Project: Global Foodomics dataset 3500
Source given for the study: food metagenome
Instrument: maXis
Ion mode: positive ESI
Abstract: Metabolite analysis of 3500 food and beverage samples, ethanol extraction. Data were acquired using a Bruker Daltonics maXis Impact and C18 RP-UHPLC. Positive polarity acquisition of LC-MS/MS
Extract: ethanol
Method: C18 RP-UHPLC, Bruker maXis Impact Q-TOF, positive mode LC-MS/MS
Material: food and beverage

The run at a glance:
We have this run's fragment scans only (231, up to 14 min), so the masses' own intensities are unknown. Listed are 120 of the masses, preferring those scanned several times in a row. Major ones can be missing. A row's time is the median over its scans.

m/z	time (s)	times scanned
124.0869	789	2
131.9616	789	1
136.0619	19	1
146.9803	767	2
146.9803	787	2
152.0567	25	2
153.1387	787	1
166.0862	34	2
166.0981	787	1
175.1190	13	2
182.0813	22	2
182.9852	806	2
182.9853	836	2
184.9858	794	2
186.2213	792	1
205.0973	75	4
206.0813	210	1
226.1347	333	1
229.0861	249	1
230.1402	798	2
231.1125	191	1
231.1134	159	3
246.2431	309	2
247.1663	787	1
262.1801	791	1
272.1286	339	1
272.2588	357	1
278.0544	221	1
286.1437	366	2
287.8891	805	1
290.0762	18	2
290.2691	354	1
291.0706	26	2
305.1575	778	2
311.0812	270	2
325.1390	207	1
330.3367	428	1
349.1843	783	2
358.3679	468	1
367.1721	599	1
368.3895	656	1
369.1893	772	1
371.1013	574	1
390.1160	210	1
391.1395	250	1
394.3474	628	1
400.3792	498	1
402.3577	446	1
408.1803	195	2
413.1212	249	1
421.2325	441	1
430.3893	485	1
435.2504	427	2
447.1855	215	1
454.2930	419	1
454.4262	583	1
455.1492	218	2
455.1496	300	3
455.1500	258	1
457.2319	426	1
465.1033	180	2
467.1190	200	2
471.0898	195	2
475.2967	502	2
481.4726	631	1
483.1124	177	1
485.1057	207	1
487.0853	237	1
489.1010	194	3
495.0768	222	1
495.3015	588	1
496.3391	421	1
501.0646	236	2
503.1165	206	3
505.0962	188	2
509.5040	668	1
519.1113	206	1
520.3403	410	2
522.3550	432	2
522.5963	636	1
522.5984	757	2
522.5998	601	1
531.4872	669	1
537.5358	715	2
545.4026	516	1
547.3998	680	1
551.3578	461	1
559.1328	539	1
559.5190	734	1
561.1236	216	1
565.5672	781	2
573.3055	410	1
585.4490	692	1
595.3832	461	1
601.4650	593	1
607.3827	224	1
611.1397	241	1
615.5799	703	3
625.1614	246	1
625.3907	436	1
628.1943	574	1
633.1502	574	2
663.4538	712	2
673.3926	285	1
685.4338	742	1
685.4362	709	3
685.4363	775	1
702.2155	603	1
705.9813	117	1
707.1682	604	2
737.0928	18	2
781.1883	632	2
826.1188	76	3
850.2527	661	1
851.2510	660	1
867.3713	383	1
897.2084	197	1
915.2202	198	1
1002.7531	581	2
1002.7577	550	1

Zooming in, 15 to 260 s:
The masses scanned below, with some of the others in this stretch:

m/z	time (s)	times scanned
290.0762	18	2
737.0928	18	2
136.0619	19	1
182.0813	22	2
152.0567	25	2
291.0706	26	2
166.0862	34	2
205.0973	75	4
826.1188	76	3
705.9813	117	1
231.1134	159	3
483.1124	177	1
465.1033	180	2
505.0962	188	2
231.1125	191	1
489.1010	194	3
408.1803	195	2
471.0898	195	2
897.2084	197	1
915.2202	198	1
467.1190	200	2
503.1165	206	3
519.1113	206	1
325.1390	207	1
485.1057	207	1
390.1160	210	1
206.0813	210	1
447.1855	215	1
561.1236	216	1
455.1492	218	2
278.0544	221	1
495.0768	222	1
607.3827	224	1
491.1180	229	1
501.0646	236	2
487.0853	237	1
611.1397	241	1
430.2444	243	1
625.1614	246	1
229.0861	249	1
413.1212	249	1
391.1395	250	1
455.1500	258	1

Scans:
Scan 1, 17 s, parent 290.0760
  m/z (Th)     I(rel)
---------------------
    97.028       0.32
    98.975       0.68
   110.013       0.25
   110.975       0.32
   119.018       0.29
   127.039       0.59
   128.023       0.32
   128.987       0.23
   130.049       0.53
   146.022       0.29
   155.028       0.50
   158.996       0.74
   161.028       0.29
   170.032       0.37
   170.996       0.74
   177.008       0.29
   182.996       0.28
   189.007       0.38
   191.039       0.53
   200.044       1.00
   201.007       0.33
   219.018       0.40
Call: Mass differences fit C6H10O5 to 128.023, C6H12O6 to 110.013. By mass alone: 130.049 C5H8NO3+, 127.039 C6H7O3+.

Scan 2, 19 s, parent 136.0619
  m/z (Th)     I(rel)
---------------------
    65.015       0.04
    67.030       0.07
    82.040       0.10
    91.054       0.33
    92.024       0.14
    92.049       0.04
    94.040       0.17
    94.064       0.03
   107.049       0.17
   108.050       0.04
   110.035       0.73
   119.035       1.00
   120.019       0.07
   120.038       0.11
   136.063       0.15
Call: Mass differences fit NH3 to 119.035. Composition C5H6N5+; not identified further. A better scan would help confirm this.

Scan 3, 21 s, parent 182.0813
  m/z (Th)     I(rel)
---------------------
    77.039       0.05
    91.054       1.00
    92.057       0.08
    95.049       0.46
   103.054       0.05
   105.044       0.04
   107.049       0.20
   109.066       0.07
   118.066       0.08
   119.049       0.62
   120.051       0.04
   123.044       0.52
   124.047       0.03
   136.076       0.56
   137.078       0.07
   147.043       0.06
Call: Fragment formulas: 136.076 C8H10NO+, 123.044 C7H7O2+, 119.049 C8H7O+, 91.054 C7H7+. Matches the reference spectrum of Tyrosine. Formula C9H11NO3, ion [M+H]+, structure NC(Cc1ccc(O)cc1)C(=O)O. Isomers are not excluded.

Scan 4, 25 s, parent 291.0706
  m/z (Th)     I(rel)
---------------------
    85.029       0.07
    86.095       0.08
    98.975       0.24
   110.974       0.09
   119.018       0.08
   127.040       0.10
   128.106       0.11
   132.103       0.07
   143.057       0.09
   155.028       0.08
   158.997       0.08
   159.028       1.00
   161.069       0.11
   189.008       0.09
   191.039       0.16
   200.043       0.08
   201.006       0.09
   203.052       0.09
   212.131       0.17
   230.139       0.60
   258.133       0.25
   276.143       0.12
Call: Mass differences fit C5H8O4 to 159.028. Assigned ions: 161.069 C7H10N2NaO+, 159.028 C5H4N4NaO+, 143.057 C4H7N4O2+. Ion formula probably C10H12N4NaO5+.

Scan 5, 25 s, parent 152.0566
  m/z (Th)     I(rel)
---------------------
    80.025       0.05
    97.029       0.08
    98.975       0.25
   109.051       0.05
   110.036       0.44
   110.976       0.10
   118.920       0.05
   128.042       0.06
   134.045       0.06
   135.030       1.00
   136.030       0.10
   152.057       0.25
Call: Mass differences fit NH3 to 135.030. Composition C5H6N5O+; not identified further. A better scan would help confirm this.

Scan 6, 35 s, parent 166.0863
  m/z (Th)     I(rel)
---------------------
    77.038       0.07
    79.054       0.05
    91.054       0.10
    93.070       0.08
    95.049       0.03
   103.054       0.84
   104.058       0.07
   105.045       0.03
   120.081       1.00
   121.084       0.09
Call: Phenylalanine, C9H11NO2, [M+H]+, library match (level 2). SMILES NC(Cc1ccccc1)C(=O)O No standard was run, so an isomer is possible.

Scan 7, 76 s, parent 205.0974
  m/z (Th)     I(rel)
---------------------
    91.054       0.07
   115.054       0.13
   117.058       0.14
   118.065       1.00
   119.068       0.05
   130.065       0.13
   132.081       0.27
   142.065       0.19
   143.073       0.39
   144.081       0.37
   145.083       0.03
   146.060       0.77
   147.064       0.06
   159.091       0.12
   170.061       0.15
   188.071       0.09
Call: Putatively Tryptophan (C11H12N2O2, [M+H]+): NC(Cc1c[nH]c2ccccc12)C(=O)O No standard was run, so an isomer is possible.

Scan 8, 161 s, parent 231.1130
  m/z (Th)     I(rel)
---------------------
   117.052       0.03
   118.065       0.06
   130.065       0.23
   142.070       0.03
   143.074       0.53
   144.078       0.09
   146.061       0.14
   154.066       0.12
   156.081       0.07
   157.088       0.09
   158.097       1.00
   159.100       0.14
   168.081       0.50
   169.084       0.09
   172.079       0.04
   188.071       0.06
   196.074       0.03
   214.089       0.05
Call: [M+H]+, C13H14N2O2, CC1NC(C(=O)O)Cc2c1[nH]c1ccccc21, Tetrahydroharman-3-carboxylic acid [level 2]

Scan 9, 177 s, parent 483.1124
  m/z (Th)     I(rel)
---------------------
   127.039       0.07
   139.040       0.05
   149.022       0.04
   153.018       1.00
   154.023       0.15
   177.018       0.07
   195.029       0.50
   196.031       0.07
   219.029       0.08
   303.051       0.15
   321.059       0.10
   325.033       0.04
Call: Mass differences fit C6H10O5 to 321.059. Tentatively O=C1c2c(O)cc(O)cc2OC(c2cc(O)c(O)c(OC3OC(CO)C(O)C(O)C3O)c2)C1O or a related isomer (C21H22O13, [M+H]+).

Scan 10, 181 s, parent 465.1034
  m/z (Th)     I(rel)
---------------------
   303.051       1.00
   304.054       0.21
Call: Composition C21H21O12+; not identified further.

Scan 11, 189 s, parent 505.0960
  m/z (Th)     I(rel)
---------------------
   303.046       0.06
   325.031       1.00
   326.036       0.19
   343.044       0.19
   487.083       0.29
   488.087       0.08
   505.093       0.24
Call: Mass differences fit H2O to 487.083, C6H10O5 to 343.044, C6H12O6 to 325.031. Assigned ions: 487.083 C21H20NaO12+, 325.031 C15H10NaO7+, 303.046 C13H12NaO7+. Ion C21H22NaO13+, likely [M+Na]+ of C21H22O13; structure open.

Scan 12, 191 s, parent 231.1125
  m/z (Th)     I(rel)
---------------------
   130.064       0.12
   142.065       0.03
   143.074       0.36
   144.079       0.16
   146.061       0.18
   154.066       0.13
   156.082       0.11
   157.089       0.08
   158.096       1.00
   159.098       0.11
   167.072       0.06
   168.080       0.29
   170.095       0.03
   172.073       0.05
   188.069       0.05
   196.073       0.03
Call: Assigned ions: 168.080 C12H10N+, 158.096 C11H12N+, 154.066 C11H8N+, 146.061 C9H8NO+, 142.065 C10H8N+, 130.064 C9H8N+. Level 2: Tetrahydroharman-3-carboxylic acid | C13H14N2O2 | [M+H]+ | CC1NC(C(=O)O)Cc2c1[nH]c1ccccc21 Regioisomers cannot be ruled out by MS2.

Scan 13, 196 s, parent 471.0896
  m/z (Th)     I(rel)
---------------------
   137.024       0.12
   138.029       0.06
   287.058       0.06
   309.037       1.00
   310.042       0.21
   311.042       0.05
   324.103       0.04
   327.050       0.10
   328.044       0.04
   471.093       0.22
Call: Mass differences fit C6H10O5 to 309.037. Tentatively Maritimetin-6-O-glucoside, O=C1C(=Cc2ccc(O)c(O)c2)Oc2c1ccc(OC1OC(CO)C(O)C(O)C1O)c2O or a related isomer (C21H20O11, [M+Na]+).
Ranked candidates for C21H20O11 [M+Na]+: Maritimetin-6-O-glucoside, O=C1C(=Cc2ccc(O)c(O)c2)Oc2c1ccc(OC1OC(CO)C(O)C(O)C1O)c2O, p=0.10; other, p=0.90

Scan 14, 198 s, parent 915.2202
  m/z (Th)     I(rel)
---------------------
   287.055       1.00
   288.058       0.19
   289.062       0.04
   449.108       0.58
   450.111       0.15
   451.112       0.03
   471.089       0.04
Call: Ion formula probably C42H43O23+. This ion alone may not settle the call.

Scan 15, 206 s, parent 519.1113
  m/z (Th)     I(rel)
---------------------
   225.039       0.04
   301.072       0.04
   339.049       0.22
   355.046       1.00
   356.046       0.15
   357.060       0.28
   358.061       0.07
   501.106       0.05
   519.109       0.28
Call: Mass differences fit C6H12O6 to 339.049. Ion formula probably C22H24NaO13+. This ion alone may not settle the call.

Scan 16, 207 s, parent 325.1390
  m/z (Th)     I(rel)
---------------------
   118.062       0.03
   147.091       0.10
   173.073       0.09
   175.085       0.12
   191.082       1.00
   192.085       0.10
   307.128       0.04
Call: Likely Quinoxalinedione + 2Methyl +, Cc1cc2[nH]c(=O)c(=O)n(CC(O)C(O)C(O)CO)c2cc1C (C15H20N2O6, [M+H]+). Class: Diazanaphthalenes.
Ranked candidates for C15H20N2O6 [M+H]+: Quinoxalinedione + 2Methyl +, Cc1cc2[nH]c(=O)c(=O)n(CC(O)C(O)C(O)CO)c2cc1C, p=0.79; Cc1cc2[nH]c(=O)c(=O)[nH]c2c(CC(O)C(O)C(O)CO)c1C, p=0.05; other, p=0.16

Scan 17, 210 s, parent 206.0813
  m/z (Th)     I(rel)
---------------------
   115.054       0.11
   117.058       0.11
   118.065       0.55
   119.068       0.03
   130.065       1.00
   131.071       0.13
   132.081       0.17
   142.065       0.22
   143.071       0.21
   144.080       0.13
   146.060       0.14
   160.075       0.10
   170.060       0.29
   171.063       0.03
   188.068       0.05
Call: Indolelactic acid, C11H11NO3, [M+H]+, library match (level 2). SMILES [nH]1cc(CC(O)C(=O)O)c2ccccc12

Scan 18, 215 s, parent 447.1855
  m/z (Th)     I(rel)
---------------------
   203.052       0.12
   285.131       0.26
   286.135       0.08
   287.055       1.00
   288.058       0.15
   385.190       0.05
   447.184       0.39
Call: Mass differences fit C6H10O5 to 285.131. Ranked ion formulas (unconfirmed): C25H27N4O2S+ 0.46.

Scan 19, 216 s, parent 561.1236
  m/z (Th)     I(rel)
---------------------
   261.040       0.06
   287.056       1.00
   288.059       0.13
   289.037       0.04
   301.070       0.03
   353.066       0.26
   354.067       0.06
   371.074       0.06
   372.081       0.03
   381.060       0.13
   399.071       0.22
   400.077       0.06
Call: Mass differences fit C6H10O5 to 399.071, C6H12O6 to 381.060.

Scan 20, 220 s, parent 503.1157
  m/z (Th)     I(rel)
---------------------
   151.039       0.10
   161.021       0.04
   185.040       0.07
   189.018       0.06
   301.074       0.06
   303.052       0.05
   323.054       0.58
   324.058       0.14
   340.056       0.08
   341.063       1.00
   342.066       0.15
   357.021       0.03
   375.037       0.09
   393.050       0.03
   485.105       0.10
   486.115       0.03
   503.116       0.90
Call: Mass differences fit C6H10O5 to 341.063. Ion C22H24NaO12+, likely [M+Na]+ of C22H24O12; structure open. A better scan would help confirm this.

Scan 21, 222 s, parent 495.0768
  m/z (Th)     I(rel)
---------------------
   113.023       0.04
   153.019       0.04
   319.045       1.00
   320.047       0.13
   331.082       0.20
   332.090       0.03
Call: Mass differences fit C6H8O6 to 319.045. Tentatively Myricetin 3-glucuronide, O=C(O)C1OC(Oc2c(-c3cc(O)c(O)c(O)c3)oc3cc(O)cc(O)c3c2=O)C(O)C(O)C1O or a related isomer (C21H18O14, [M+H]+). Class: Flavonoids.
Ranked candidates for C21H18O14 [M+H]+: Myricetin 3-glucuronide, O=C(O)C1OC(Oc2c(-c3cc(O)c(O)c(O)c3)oc3cc(O)cc(O)c3c2=O)C(O)C(O)C1O, p=0.14; other, p=0.86

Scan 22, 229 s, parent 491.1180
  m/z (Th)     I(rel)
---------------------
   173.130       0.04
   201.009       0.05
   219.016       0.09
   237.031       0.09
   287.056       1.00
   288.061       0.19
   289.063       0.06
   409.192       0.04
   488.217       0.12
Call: Ranked ion formulas (unconfirmed): C17H24N4O11P+ 0.20.

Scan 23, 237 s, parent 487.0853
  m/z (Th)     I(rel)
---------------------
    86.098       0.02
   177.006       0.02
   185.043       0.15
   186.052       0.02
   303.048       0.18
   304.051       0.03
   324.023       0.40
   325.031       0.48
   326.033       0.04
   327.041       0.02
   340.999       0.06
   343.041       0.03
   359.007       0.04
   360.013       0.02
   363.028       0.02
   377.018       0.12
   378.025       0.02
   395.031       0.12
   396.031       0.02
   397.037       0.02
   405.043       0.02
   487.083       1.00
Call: Fragments: 343.041 C15H12NaO8+, 325.031 C15H10NaO7+, 303.048 C13H12NaO7+, 185.043 C6H10NaO5+. [M+Na]+ of C21H20O12: Hyperoside, O=c1c(OC2OC(CO)C(O)C(O)C2O)c(-c2ccc(O)c(O)c2)oc2cc(O)cc(O)c12, or an isomer much like it.
Ranked candidates for C21H20O12 [M+Na]+: Hyperoside, O=c1c(OC2OC(CO)C(O)C(O)C2O)c(-c2ccc(O)c(O)c2)oc2cc(O)cc(O)c12, p=0.40; Spiraeoside, O=c1c(O)c(-c2ccc(OC3OC(CO)C(O)C(O)C3O)c(O)c2)oc2cc(O)cc(O)c12, p=0.04; other, p=0.56

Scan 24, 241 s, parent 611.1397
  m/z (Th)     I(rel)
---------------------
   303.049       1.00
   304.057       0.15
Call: Tentatively Delphinidin-3-O-(6-p-coumaroyl)glucoside, O=C(C=Cc1ccc(O)cc1)OCC1OC(Oc2cc3c(O)cc(O)cc3[o+]c2-c2cc(O)c(O)c(O)c2)C(O)C(O)C1O or a related isomer (C30H27O14, [M]+).
Ranked candidates for C30H27O14 [M]+: Delphinidin-3-O-(6-p-coumaroyl)glucoside, O=C(C=Cc1ccc(O)cc1)OCC1OC(Oc2cc3c(O)cc(O)cc3[o+]c2-c2cc(O)c(O)c(O)c2)C(O)C(O)C1O, p=0.10; other, p=0.90

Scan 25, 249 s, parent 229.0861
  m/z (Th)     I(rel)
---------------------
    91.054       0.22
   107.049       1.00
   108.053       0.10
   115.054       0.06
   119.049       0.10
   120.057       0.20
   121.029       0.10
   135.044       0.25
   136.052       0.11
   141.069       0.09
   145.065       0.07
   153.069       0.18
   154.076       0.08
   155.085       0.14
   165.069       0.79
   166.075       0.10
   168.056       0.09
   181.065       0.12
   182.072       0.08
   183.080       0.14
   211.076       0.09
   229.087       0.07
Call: Fragment formulas: 165.069 C13H9+, 135.044 C8H7O2+, 107.049 C7H7O+. Composition C14H13O3+; not identified further.

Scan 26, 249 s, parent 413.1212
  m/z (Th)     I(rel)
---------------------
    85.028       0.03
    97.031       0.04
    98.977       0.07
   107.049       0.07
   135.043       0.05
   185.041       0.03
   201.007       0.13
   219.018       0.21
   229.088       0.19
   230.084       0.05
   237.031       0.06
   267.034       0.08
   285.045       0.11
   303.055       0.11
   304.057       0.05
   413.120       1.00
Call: Composition C20H22NaO8+; not identified further. This ion alone may not settle the call.

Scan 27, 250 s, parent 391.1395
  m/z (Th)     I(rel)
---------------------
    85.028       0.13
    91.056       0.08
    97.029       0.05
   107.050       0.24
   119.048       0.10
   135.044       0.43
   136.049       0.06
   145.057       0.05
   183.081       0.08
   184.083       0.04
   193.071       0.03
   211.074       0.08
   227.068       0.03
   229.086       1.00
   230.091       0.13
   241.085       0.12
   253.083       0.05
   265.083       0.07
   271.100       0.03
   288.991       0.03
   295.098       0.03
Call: Putatively Piceid (C20H22O8, [M+H]+): OCC1OC(Oc2cc(O)cc(C=Cc3ccc(O)cc3)c2)C(O)C(O)C1O Ambiguous: E-Resveratroloside (OCC1OC(Oc2ccc(C=Cc3cc(O)cc(O)c3)cc2)C(O)C(O)C1O) fits too.

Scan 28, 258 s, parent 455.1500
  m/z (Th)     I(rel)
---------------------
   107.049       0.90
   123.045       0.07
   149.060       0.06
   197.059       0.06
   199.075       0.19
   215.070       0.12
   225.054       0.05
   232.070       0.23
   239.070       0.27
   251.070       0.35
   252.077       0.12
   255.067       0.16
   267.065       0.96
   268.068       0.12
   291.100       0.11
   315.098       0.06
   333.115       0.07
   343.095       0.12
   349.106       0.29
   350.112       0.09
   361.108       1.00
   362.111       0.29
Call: Ion C28H23O6+, likely [M+H]+ of C28H22O6; structure open.
Ranked candidates for C28H22O6 [M+H]+: Ampelopsin F, Oc1ccc(C2c3c(O)cc(O)cc3C3c4c(O)cc(O)cc4C2C3c2ccc(O)cc2)cc1, p=0.12; Oc1ccc(CC2=C(c3cc(O)cc(O)c3)C(c3ccc(O)cc3)c3c(O)cc(O)cc32)cc1, p=0.07; Pallidol, Oc1ccc(C2c3c(O)cc(O)cc3C3C(c4ccc(O)cc4)c4c(O)cc(O)cc4C23)cc1, p=0.04; Ampelopsin D, Oc1ccc(C=C2c3cc(O)cc(O)c3C(c3cc(O)cc(O)c3)C2c2ccc(O)cc2)cc1, p=0.03; other, p=0.74

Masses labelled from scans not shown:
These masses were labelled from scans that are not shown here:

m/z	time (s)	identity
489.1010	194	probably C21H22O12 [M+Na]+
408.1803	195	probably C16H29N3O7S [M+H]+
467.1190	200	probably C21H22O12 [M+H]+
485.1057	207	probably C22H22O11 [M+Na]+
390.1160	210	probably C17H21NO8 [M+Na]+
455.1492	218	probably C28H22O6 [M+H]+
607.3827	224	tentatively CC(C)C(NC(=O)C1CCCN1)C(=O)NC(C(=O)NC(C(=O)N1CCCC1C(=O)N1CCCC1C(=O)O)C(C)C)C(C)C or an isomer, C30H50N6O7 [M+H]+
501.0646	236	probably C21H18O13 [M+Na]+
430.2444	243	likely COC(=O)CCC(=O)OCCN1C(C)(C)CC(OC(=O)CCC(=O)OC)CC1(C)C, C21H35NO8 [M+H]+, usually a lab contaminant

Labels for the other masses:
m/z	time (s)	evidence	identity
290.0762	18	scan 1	unlabelled
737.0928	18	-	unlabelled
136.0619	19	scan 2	probably C5H6N5+
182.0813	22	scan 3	putatively Tyrosine, C9H11NO3 [M+H]+
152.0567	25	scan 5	probably C5H6N5O+
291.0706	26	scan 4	tentatively C10H12N4NaO5+
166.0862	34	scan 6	putatively Phenylalanine, C9H11NO2 [M+H]+
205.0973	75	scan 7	putatively Tryptophan, C11H12N2O2 [M+H]+
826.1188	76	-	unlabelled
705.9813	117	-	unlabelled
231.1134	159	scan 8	putatively Tetrahydroharman-3-carboxylic acid, C13H14N2O2 [M+H]+
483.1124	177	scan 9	tentatively O=C1c2c(O)cc(O)cc2OC(c2cc(O)c(O)c(OC3OC(CO)C(O)C(O)C3O)c2)C1O or an isomer, C21H22O13 [M+H]+
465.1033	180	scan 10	C21H21O12+
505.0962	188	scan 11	probably C21H22O13 [M+Na]+
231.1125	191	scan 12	putatively Tetrahydroharman-3-carboxylic acid, C13H14N2O2 [M+H]+
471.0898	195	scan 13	tentatively Maritimetin-6-O-glucoside or an isomer, C21H20O11 [M+Na]+
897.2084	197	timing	probably [2M+H]+ of the molecule that gives 471.0898 (tentatively Maritimetin-6-O-glucoside or an isomer)
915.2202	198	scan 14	tentatively C42H43O23+
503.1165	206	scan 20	probably C22H24O12 [M+Na]+
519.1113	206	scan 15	tentatively C22H24NaO13+
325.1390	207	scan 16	likely Quinoxalinedione + 2Methyl +, C15H20N2O6 [M+H]+
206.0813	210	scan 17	putatively Indolelactic acid, C11H11NO3 [M+H]+
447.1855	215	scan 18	unlabelled
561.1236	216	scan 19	unlabelled
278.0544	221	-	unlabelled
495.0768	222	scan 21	tentatively Myricetin 3-glucuronide or an isomer, C21H18O14 [M+H]+
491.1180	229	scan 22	unlabelled
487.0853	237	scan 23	Hyperoside or an isomer, C21H20O12 [M+Na]+
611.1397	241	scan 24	tentatively Delphinidin-3-O-(6-p-coumaroyl)glucoside or an isomer, C30H27O14 [M]+
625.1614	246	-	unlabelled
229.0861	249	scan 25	C14H13O3+
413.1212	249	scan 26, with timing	probably [M+Na]+ of the molecule that gives 391.1395 (putatively Piceid or an isomer)
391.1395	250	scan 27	putatively Piceid or an isomer, C20H22O8 [M+H]+
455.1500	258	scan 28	probably C28H22O6 [M+H]+

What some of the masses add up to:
- At 195 s, 2 masses probably come from one molecule, tentatively Maritimetin-6-O-glucoside or an isomer (C21H20O11): 471.0898 [M+Na]+ and 897.2084 [2M+H]+.
- At 250 s, 2 masses probably come from one molecule, putatively Piceid or an isomer (C20H22O8): 391.1395 [M+H]+ and 413.1212 [M+Na]+.